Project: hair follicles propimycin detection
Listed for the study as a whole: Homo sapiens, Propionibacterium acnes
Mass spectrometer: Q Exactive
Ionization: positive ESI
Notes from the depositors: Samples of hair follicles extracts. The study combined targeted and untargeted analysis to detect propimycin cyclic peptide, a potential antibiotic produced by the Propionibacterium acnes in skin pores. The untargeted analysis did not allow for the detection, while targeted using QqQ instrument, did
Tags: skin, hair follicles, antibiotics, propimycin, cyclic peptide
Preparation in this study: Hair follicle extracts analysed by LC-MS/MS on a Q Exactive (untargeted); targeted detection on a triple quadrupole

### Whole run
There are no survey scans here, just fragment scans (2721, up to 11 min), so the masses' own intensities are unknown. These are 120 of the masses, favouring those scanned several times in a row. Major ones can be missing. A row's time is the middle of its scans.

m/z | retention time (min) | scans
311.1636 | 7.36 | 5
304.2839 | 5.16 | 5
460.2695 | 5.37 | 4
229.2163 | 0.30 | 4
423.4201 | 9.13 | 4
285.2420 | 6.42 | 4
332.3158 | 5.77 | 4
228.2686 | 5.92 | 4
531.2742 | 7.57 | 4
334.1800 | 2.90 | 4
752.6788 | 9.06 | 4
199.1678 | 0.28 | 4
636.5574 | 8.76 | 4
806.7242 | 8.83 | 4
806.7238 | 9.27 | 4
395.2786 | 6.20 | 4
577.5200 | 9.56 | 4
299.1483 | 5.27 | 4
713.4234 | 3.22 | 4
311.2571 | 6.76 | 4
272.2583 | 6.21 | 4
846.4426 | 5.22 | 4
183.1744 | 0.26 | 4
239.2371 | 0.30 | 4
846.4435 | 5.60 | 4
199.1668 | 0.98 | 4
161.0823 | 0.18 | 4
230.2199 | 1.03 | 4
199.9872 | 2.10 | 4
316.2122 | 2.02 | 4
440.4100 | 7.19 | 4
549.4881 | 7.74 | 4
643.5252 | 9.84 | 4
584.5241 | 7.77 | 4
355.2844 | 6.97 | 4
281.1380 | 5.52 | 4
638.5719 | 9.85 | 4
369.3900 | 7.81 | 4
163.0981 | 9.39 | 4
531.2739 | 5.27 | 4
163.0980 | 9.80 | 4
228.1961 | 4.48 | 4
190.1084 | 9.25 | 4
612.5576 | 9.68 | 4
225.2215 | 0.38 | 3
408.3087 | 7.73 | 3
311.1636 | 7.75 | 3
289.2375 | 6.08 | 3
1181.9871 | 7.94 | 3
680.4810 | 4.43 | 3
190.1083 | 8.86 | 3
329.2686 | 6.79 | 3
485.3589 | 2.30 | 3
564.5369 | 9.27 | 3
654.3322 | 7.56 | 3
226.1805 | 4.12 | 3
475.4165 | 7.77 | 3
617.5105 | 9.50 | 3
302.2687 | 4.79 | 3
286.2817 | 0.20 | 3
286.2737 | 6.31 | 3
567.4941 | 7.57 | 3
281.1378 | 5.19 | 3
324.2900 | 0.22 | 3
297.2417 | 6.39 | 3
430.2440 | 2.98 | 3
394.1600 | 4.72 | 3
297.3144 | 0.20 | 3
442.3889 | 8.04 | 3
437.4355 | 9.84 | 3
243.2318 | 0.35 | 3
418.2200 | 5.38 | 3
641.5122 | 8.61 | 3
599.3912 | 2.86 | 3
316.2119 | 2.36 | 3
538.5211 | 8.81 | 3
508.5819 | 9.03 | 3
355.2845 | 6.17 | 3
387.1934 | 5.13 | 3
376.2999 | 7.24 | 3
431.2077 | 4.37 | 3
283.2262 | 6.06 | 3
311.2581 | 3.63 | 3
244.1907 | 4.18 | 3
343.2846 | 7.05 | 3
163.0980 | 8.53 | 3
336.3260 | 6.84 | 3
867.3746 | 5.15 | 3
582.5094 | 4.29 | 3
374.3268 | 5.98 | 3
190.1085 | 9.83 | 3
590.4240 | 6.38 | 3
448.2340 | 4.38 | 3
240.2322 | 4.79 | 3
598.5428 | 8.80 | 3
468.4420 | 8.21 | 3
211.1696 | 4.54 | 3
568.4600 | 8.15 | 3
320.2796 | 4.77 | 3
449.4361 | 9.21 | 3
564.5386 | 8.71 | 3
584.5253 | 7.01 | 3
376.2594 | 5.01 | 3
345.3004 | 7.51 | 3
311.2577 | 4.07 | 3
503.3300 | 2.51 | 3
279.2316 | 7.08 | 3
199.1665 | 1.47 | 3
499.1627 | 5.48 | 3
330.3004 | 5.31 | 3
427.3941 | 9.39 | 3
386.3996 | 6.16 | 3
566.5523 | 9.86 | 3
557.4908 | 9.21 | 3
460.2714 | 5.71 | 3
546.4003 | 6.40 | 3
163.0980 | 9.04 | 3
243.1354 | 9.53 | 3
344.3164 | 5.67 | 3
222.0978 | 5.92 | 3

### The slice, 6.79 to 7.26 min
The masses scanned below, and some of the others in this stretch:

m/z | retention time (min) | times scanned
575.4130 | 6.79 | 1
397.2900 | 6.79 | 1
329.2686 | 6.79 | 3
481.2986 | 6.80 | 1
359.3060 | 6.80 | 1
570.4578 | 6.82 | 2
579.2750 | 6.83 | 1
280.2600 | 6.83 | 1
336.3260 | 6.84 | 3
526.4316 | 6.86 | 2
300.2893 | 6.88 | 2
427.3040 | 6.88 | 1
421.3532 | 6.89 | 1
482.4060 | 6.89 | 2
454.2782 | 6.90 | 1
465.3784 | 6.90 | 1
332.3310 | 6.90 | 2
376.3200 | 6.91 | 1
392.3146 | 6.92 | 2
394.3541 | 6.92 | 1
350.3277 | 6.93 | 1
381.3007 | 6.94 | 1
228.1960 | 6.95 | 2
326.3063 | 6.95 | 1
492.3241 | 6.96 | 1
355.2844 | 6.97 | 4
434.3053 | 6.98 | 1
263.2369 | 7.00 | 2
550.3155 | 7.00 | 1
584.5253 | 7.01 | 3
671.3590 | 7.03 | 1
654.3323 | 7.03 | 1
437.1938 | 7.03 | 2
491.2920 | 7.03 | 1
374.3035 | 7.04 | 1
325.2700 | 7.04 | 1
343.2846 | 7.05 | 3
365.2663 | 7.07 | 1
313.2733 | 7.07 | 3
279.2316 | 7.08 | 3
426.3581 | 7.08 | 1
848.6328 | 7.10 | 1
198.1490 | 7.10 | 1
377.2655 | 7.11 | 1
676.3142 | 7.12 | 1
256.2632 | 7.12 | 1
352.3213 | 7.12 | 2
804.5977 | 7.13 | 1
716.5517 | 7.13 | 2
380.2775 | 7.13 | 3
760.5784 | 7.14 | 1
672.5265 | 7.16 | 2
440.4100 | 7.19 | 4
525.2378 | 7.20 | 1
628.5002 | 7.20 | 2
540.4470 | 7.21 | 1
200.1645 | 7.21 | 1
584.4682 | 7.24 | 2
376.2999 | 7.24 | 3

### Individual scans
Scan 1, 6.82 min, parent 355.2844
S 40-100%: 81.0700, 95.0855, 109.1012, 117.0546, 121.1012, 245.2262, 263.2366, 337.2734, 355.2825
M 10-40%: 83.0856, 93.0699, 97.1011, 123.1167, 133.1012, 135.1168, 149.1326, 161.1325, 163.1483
Ion C21H39O4+, likely [M+H]+ of C21H38O4; structure open. Estimated probability 0.94.
Peak formulas, by exact mass:
  355.2825 C21H39O4+ precursor
  337.2734 C21H37O3+ (loss of H2O)
  263.2366 C18H31O+ (loss of C3H8O3)
  245.2262 C18H29+
  163.1483 C12H19+
  161.1325 C12H17+
  133.1012 C10H13+
  117.0546 C5H9O3+
  109.1012 C8H13+
  97.1011 C7H13+
  95.0855 C7H11+
  93.0699 C7H9+
  83.0856 C6H11+
  81.0700 C6H9+

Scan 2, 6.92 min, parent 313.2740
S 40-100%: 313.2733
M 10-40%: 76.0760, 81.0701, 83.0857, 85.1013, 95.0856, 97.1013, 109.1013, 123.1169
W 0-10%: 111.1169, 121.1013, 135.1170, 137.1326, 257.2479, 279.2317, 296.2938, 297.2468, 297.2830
A weak lead: MG 16:0, C19H38O4, [M+H-H2O]+. Estimated probability 0.52.
Peak formulas, by exact mass:
  313.2733 C19H37O3+ precursor
  279.2317 C18H31O2+
  257.2479 C16H33O2+ (loss of C3H4O)
  137.1326 C10H17+
  111.1169 C8H15+
  109.1013 C8H13+
  97.1013 C7H13+
  95.0856 C7H11+
  85.1013 C6H13+
  83.0857 C6H11+
  81.0701 C6H9+

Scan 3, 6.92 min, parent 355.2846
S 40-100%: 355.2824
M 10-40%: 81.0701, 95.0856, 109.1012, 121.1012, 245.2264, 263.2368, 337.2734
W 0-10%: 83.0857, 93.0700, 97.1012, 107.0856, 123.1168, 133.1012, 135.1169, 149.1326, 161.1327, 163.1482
Ion C21H39O4+, likely [M+H]+ of C21H38O4; structure open. Estimated probability 0.95.
Peak formulas, by exact mass:
  355.2824 C21H39O4+ precursor
  337.2734 C21H37O3+ (loss of H2O)
  263.2368 C18H31O+ (loss of C3H8O3)
  245.2264 C18H29+
  163.1482 C12H19+
  161.1327 C12H17+
  133.1012 C10H13+
  109.1012 C8H13+
  107.0856 C8H11+
  97.1012 C7H13+
  95.0856 C7H11+
  93.0700 C7H9+
  83.0857 C6H11+
  81.0701 C6H9+

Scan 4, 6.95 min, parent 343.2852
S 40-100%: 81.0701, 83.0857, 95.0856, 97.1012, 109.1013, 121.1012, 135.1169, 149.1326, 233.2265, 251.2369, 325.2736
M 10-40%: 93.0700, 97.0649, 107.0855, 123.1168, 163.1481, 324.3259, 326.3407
Lipid MG 17:1 (C20H38O4, [M+H]+); chains and positions are not fixed. Estimated probability 0.96.
Peak formulas, by exact mass:
  325.2736 C20H37O3+ (loss of H2O)
  251.2369 C17H31O+ (loss of C3H8O3)
  233.2265 C17H29+
  163.1481 C12H19+
  109.1013 C8H13+
  107.0855 C8H11+
  97.1012 C7H13+
  97.0649 C6H9O+
  95.0856 C7H11+
  93.0700 C7H9+
  83.0857 C6H11+
  81.0701 C6H9+

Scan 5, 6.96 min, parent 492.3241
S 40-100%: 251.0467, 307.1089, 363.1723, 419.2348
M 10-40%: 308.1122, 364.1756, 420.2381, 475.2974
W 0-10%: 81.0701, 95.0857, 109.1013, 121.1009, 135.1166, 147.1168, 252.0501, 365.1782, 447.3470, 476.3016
[M+NH4]+ of C28H43O4P; best candidate, uncertain: bis(2,4-ditert-butylphenyl) hydrogen phosphate, CC(C)(C)c1ccc(OP(=O)(O)Oc2ccc(C(C)(C)C)cc2C(C)(C)C)c(C(C)(C)C)c1. Estimated probability 0.63. Class: Organic phosphoric acids and derivatives.
Peak formulas, by exact mass:
  475.2974 C28H44O4P+ (loss of NH3)
  419.2348 C24H36O4P+ (loss of C4H11N)
  363.1723 C20H28O4P+
  307.1089 C16H20O4P+
  251.0467 C12H12O4P+
Possible structures for C28H43O4P [M+NH4]+ (probability):
  bis(2,4-ditert-butylphenyl) hydrogen phosphate, CC(C)(C)c1ccc(OP(=O)(O)Oc2ccc(C(C)(C)C)cc2C(C)(C)C)c(C(C)(C)C)c1, p=0.63
  bis(2,6-ditert-butylphenyl) hydrogen phosphate, CC(C)(C)c1cccc(C(C)(C)C)c1OP(=O)(O)Oc1c(C(C)(C)C)cccc1C(C)(C)C, p=0.04
  bis(3,5-ditert-butylphenyl) hydrogen phosphate, CC(C)(C)c1cc(OP(=O)(O)Oc2cc(C(C)(C)C)cc(C(C)(C)C)c2)cc(C(C)(C)C)c1, p=0.03
  other, p=0.30

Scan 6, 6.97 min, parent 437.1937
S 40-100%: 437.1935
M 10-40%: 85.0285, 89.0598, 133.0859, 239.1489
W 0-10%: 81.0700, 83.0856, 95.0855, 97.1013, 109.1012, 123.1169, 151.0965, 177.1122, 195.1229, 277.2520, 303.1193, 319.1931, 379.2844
Ion formula probably C24H30NaO6+. Another ion of the same compound would help confirm this. Estimated probability 0.87.
Peak formulas, by exact mass:
  437.1935 C24H30NaO6+ precursor
  303.1193 C15H20NaO5+
  239.1489 C10H23O6+
  195.1229 C8H19O5+
  151.0965 C6H15O4+
  109.1012 C8H13+
  97.1013 C7H13+
  95.0855 C7H11+
  85.0285 C4H5O2+
  81.0700 C6H9+

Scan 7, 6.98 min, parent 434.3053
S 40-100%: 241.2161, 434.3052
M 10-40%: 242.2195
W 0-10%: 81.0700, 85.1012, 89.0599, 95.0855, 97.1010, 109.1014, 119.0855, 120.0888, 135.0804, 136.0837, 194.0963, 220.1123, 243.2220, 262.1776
Ranked ion formulas (unconfirmed): C29H40NO2+, score 0.63. Under C29H40NO2+: fragments: 241.2161 C15H29O2+, 119.0855 C9H11+.

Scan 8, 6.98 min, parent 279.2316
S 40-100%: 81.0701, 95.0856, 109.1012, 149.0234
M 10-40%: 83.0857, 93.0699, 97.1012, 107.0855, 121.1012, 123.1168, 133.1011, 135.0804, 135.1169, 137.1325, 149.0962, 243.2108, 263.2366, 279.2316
Ion formula C18H31O2+; adduct and structure open. Estimated probability 1.00. Class: Fatty Acyls. May be an in-source fragment.
Peak formulas, by exact mass:
  279.2316 C18H31O2+ precursor
  243.2108 C18H27+ (loss of 2 H2O)
  149.0962 C10H13O+
  137.1325 C10H17+
  135.0804 C9H11O+
  133.1011 C10H13+
  109.1012 C8H13+
  107.0855 C8H11+
  97.1012 C7H13+
  95.0856 C7H11+
  93.0699 C7H9+
  83.0857 C6H11+
  81.0701 C6H9+

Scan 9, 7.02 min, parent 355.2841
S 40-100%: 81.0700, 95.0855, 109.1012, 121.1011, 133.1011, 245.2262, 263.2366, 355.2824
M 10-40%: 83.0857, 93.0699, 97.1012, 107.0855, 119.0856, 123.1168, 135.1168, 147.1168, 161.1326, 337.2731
Ion C21H39O4+, likely [M+H]+ of C21H38O4; structure open. Estimated probability 0.95.
Peak formulas, by exact mass:
  355.2824 C21H39O4+ precursor
  337.2731 C21H37O3+ (loss of H2O)
  263.2366 C18H31O+ (loss of C3H8O3)
  245.2262 C18H29+
  161.1326 C12H17+
  147.1168 C11H15+
  133.1011 C10H13+
  119.0856 C9H11+
  109.1012 C8H13+
  107.0855 C8H11+
  97.1012 C7H13+
  95.0855 C7H11+
  93.0699 C7H9+
  83.0857 C6H11+
  81.0700 C6H9+

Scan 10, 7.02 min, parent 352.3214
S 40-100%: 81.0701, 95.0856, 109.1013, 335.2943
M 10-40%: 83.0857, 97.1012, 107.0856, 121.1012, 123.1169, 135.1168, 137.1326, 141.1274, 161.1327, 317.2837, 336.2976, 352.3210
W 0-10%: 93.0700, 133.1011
A weak lead: FA 22:3, C22H38O2, [M+NH4]+. Estimated probability 0.55.
Peak formulas, by exact mass:
  352.3210 C22H42NO2+ precursor
  335.2943 C22H39O2+ (loss of NH3)
  317.2837 C22H37O+ (loss of H2O + NH3)
  161.1327 C12H17+
  141.1274 C9H17O+
  137.1326 C10H17+
  133.1011 C10H13+
  109.1013 C8H13+
  107.0856 C8H11+
  97.1012 C7H13+
  95.0856 C7H11+
  93.0700 C7H9+
  83.0857 C6H11+
  81.0701 C6H9+

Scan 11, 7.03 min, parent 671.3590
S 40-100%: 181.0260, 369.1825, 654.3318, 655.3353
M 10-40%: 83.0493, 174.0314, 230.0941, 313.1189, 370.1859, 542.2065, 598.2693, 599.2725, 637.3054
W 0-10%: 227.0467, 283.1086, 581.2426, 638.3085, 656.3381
Precursor loses NH3 to 654.3318. Low-mass fragments fit 83.0493 C5H7O+.

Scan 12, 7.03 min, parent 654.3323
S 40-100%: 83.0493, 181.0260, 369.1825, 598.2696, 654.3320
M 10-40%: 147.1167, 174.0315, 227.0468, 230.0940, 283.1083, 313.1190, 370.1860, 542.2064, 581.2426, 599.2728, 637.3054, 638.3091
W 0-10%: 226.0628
Ion formula probably C33H54NO8P2+. Estimated probability 0.52.
Peak formulas, by exact mass:
  654.3320 C33H54NO8P2+ precursor
  637.3054 C33H51O8P2+ (loss of NH3)
  598.2696 C29H46NO8P2+ (loss of C4H8)
  581.2426 C29H43O8P2+ (loss of C4H11N)
  542.2064 C25H38NO8P2+
  369.1825 C19H30O5P+
  313.1190 C15H22O5P+
  283.1083 C14H20O4P+
  230.0940 C10H17NO3P+
  227.0468 C10H12O4P+
  226.0628 C10H13NO3P+
  181.0260 C5H10O5P+
  174.0315 C6H9NO3P+
  147.1167 C11H15+
  83.0493 C5H7O+

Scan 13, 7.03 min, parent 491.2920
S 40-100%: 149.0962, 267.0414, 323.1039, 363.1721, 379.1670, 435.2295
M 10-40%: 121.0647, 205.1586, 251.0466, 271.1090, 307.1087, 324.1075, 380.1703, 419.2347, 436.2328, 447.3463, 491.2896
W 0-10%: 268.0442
Ion C28H44O5P+, likely [M+H]+ of C28H43O5P; structure open. Estimated probability 0.75.
Peak formulas, by exact mass:
  491.2896 C28H44O5P+ precursor
  435.2295 C24H36O5P+ (loss of C4H8)
  419.2347 C24H36O4P+ (loss of C4H8O)
  379.1670 C20H28O5P+
  363.1721 C20H28O4P+
  323.1039 C16H20O5P+
  307.1087 C16H20O4P+
  271.1090 C13H20O4P+
  267.0414 C12H12O5P+
  251.0466 C12H12O4P+
  205.1586 C14H21O+
  149.0962 C10H13O+
  121.0647 C8H9O+

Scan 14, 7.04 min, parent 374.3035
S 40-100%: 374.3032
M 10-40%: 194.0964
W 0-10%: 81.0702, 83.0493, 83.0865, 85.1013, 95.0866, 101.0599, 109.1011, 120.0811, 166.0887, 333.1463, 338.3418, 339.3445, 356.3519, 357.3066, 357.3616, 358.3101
Ion formula probably C24H40NO2+. This scan alone may not settle the call.

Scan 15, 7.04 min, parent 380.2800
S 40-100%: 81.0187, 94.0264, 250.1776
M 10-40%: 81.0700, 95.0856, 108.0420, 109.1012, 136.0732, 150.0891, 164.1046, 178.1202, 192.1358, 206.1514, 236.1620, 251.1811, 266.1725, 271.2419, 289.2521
Low-mass fragments fit 109.1012 C8H13+, 95.0856 C7H11+, 81.0700 C6H9+.

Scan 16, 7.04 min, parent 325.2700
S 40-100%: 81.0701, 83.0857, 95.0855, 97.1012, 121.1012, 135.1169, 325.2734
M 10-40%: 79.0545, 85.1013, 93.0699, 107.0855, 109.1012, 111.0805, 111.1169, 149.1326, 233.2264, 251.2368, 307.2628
Low-mass fragments fit 111.1169 C8H15+, 109.1012 C8H13+, 107.0855 C8H11+, 97.1012 C7H13+, 95.0855 C7H11+, 93.0699 C7H9+, 85.1013 C6H13+, 83.0857 C6H11+, 81.0701 C6H9+, 79.0545 C6H7+.

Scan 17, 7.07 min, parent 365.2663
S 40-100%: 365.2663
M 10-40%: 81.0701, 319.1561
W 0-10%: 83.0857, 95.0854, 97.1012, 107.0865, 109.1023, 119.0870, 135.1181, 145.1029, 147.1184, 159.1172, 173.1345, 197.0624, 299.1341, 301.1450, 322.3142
Appears at about the same time as scan 4, and the two masses fit one molecule, C20H38O4, as [M+H]+ there and [M+Na]+ here. From this scan alone: Low-mass fragments fit 159.1172 C12H15+, 97.1012 C7H13+, 95.0854 C7H11+, 83.0857 C6H11+, 81.0701 C6H9+.

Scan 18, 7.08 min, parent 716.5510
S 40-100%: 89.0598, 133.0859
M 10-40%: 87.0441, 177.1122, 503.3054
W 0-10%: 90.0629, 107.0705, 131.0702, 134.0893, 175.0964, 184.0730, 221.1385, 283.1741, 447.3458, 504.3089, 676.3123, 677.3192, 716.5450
Ion C36H78NO12+, likely [M+NH4]+ of C36H74O12; structure open. Estimated probability 0.76. Class: Organooxygen compounds.
Peak formulas, by exact mass:
  716.5450 C36H78NO12+ precursor
  503.3054 C22H47O12+
  177.1122 C8H17O4+
  133.0859 C6H13O3+
  131.0702 C6H11O3+
  89.0598 C4H9O2+
  87.0441 C4H7O2+
Possible structures for C36H74O12 [M+NH4]+ (probability):
  CCCCCCCCCCCCCCOCCOCCOCCOCCOCCOCCOCCOCCOCCOCCOCCO, p=0.46
  other, p=0.54

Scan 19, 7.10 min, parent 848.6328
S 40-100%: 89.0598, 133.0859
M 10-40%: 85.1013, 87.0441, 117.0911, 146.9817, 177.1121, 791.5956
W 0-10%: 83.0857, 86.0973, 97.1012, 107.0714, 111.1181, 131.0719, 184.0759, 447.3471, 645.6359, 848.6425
Ion C42H90NO15+, likely [M+NH4]+ of C42H86O15; structure open. Estimated probability 0.77. Class: Organooxygen compounds.
Peak formulas, by exact mass:
  447.3471 C28H47O4+
  184.0759 C12H10NO+
  177.1121 C8H17O4+
  133.0859 C6H13O3+
  117.0911 C6H13O2+
  97.1012 C7H13+
  89.0598 C4H9O2+
  87.0441 C4H7O2+
  85.1013 C6H13+
  83.0857 C6H11+
Possible structures for C42H86O15 [M+NH4]+ (probability):
  CCCCCCCCCCCCCCOCCOCCOCCOCCOCCOCCOCCOCCOCCOCCOCCOCCOCCOCCO, p=0.47
  other, p=0.53

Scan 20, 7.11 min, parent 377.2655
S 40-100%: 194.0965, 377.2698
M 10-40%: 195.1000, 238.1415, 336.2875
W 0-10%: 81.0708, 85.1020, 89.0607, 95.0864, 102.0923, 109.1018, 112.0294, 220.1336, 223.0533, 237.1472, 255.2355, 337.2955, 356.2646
Ion formula C21H38NaO4+; adduct and structure open. Another ion of the same compound would help confirm this.

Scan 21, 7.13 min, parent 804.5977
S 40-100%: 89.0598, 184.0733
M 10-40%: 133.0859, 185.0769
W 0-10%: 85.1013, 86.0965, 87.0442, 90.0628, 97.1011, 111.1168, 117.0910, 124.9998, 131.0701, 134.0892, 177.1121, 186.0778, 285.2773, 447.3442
Low-mass fragments fit 89.0598 C4H9O2+, 87.0442 C4H7O2+, 86.0965 C5H12N+, 85.1013 C6H13+. Often a marker: 89.0598 (polyethylene glycol unit); isomers are possible.

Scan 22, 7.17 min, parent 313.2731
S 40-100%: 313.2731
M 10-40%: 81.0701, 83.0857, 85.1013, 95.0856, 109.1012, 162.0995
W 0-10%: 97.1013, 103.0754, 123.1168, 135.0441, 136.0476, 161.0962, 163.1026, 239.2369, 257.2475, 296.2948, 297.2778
A weak lead: MG 16:0, C19H38O4, [M+H-H2O]+. Estimated probability 0.51.
Peak formulas, by exact mass:
  313.2731 C19H37O3+ precursor
  257.2475 C16H33O2+ (loss of C3H4O)
  239.2369 C16H31O+ (loss of C3H6O2)
  109.1012 C8H13+
  103.0754 C5H11O2+
  97.1013 C7H13+
  95.0856 C7H11+
  85.1013 C6H13+
  83.0857 C6H11+
  81.0701 C6H9+

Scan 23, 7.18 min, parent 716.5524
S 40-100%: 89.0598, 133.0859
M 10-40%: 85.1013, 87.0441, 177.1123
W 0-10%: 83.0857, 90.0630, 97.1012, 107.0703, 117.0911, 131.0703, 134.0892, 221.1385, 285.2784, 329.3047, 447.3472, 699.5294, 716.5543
Ion C36H78NO12+, likely [M+NH4]+ of C36H74O12; structure open. Estimated probability 0.74. Class: Organooxygen compounds.
Peak formulas, by exact mass:
  716.5543 C36H78NO12+ precursor
  285.2784 C18H37O2+
  177.1123 C8H17O4+
  133.0859 C6H13O3+
  117.0911 C6H13O2+
  97.1012 C7H13+
  89.0598 C4H9O2+
  87.0441 C4H7O2+
  85.1013 C6H13+
  83.0857 C6H11+
Possible structures for C36H74O12 [M+NH4]+ (probability):
  CCCCCCCCCCCCCCOCCOCCOCCOCCOCCOCCOCCOCCOCCOCCOCCO, p=0.46
  other, p=0.54

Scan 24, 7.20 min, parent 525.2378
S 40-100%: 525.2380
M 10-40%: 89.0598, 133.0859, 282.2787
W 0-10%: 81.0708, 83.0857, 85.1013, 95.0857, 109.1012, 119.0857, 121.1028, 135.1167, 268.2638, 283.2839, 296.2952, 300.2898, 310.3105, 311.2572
Low-mass fragments fit 119.0857 C9H11+, 109.1012 C8H13+, 95.0857 C7H11+, 89.0598 C4H9O2+, 85.1013 C6H13+, 83.0857 C6H11+. Often a marker: 89.0598 (polyethylene glycol unit); isomers are possible.

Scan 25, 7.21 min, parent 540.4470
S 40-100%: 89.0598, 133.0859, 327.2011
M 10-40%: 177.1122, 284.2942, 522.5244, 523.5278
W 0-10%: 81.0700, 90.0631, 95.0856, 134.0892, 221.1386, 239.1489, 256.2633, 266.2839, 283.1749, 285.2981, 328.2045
[M+NH4]+ of C28H58O8; a weak lead is CCCCCCCCCCCCCCOCCOCCOCCOCCOCCOCCOCCO or something close to it. Estimated probability 0.57. Class: Organooxygen compounds.
Peak formulas, by exact mass:
  327.2011 C14H31O8+
  284.2942 C18H38NO+
  266.2839 C18H36N+
  256.2633 C16H34NO+
  95.0856 C7H11+

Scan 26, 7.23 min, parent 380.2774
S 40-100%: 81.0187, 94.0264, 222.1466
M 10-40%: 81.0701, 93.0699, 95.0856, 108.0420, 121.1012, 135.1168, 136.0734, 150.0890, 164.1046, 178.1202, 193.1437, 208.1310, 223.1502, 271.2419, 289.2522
Ion C20H39NNaO4+, likely [M+Na]+ of C20H39NO4; structure open. Estimated probability 0.77.
Peak formulas, by exact mass:
  289.2522 C20H33O+
  222.1466 C11H21NNaO2+
  208.1310 C10H19NNaO2+
  193.1437 C9H21O4+
  178.1202 C9H17NNaO+
  164.1046 C8H15NNaO+
  150.0890 C7H13NNaO+
  136.0734 C6H11NNaO+
  108.0420 C4H7NNaO+
  95.0856 C7H11+
  94.0264 C3H5NNaO+
  93.0699 C7H9+
  81.0701 C6H9+

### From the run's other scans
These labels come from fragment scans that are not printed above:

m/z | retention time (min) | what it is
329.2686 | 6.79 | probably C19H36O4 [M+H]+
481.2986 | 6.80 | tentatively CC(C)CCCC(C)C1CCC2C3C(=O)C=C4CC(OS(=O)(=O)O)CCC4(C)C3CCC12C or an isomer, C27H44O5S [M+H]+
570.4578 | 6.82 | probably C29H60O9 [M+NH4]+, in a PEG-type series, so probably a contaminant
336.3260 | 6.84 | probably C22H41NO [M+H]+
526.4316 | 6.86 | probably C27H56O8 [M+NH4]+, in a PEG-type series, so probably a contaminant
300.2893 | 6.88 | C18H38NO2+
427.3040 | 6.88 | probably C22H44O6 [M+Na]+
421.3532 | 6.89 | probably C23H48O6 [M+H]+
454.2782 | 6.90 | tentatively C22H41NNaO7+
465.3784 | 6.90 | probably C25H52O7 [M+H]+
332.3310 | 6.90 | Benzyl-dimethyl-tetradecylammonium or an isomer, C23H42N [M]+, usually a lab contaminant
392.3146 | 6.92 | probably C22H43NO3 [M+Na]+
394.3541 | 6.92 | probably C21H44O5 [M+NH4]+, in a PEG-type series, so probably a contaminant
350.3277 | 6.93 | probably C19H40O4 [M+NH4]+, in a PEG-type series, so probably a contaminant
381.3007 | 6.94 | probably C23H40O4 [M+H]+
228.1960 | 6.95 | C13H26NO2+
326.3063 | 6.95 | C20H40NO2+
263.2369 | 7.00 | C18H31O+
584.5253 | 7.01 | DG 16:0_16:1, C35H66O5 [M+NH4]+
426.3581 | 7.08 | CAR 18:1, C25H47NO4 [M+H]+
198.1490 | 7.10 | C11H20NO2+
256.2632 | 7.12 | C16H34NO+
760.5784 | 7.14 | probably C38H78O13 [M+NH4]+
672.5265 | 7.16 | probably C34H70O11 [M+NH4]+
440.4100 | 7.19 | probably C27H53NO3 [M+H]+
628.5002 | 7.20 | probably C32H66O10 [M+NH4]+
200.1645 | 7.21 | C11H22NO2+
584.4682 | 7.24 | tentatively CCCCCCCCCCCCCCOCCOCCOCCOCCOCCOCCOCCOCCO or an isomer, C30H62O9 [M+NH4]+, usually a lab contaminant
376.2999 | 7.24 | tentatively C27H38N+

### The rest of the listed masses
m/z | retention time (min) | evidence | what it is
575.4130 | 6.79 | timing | probably [M+Na]+ of the molecule that gives 570.4578 (C29H60O9), in a PEG-type series, so probably a contaminant
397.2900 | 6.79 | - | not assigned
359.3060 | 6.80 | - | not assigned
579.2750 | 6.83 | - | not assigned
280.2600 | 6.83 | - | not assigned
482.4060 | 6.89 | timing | probably [M+NH4]+ of the molecule that gives 465.3784 (C25H52O7)
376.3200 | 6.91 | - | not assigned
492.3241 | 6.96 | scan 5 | tentatively bis(2,4-ditert-butylphenyl) hydrogen phosphate, C28H43O4P [M+NH4]+, usually a lab contaminant
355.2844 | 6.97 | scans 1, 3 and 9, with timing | probably C21H38O4 [M+H]+, though it may just be [M+Na]+ of the molecule that gives 350.3277 (C19H40O4)
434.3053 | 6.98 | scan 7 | not assigned
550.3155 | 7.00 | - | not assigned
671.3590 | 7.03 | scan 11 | not assigned
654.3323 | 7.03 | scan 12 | tentatively C33H54NO8P2+
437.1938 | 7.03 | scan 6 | tentatively C24H30NaO6+
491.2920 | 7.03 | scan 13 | probably C28H43O5P [M+H]+
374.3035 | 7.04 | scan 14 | tentatively C24H40NO2+
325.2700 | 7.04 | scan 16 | not assigned
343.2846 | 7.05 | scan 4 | MG 17:1, C20H38O4 [M+H]+
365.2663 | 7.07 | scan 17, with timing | probably [M+Na]+ of the molecule that gives 343.2846 (MG 17:1)
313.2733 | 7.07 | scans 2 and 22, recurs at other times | tentatively MG 16:0, C19H38O4 [M+H-H2O]+ (perhaps background, or a peak's tail)
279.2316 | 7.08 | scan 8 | C18H31O2+
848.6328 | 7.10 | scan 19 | probably C42H86O15 [M+NH4]+
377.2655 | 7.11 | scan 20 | probably C21H38NaO4+
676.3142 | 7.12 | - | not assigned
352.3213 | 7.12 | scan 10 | tentatively FA 22:3, C22H38O2 [M+NH4]+
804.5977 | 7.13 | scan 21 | not assigned
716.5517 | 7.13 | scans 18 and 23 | probably C36H74O12 [M+NH4]+
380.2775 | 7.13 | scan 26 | probably C20H39NO4 [M+Na]+
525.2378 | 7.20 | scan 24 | not assigned
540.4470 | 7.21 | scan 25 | tentatively CCCCCCCCCCCCCCOCCOCCOCCOCCOCCOCCOCCO or an isomer, C28H58O8 [M+NH4]+, usually a lab contaminant

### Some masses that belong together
- At 6.82 min, 2 masses probably come from one molecule, C29H60O9, in a PEG-type series, so probably a contaminant: 570.4578 [M+NH4]+ and 575.4130 [M+Na]+.
- At 6.90 min, 2 masses probably come from one molecule, C25H52O7: 465.3784 [M+H]+ and 482.4060 [M+NH4]+.
- At 7.05 min, 2 masses probably come from one molecule, MG 17:1 (C20H38O4): 343.2846 [M+H]+ and 365.2663 [M+Na]+.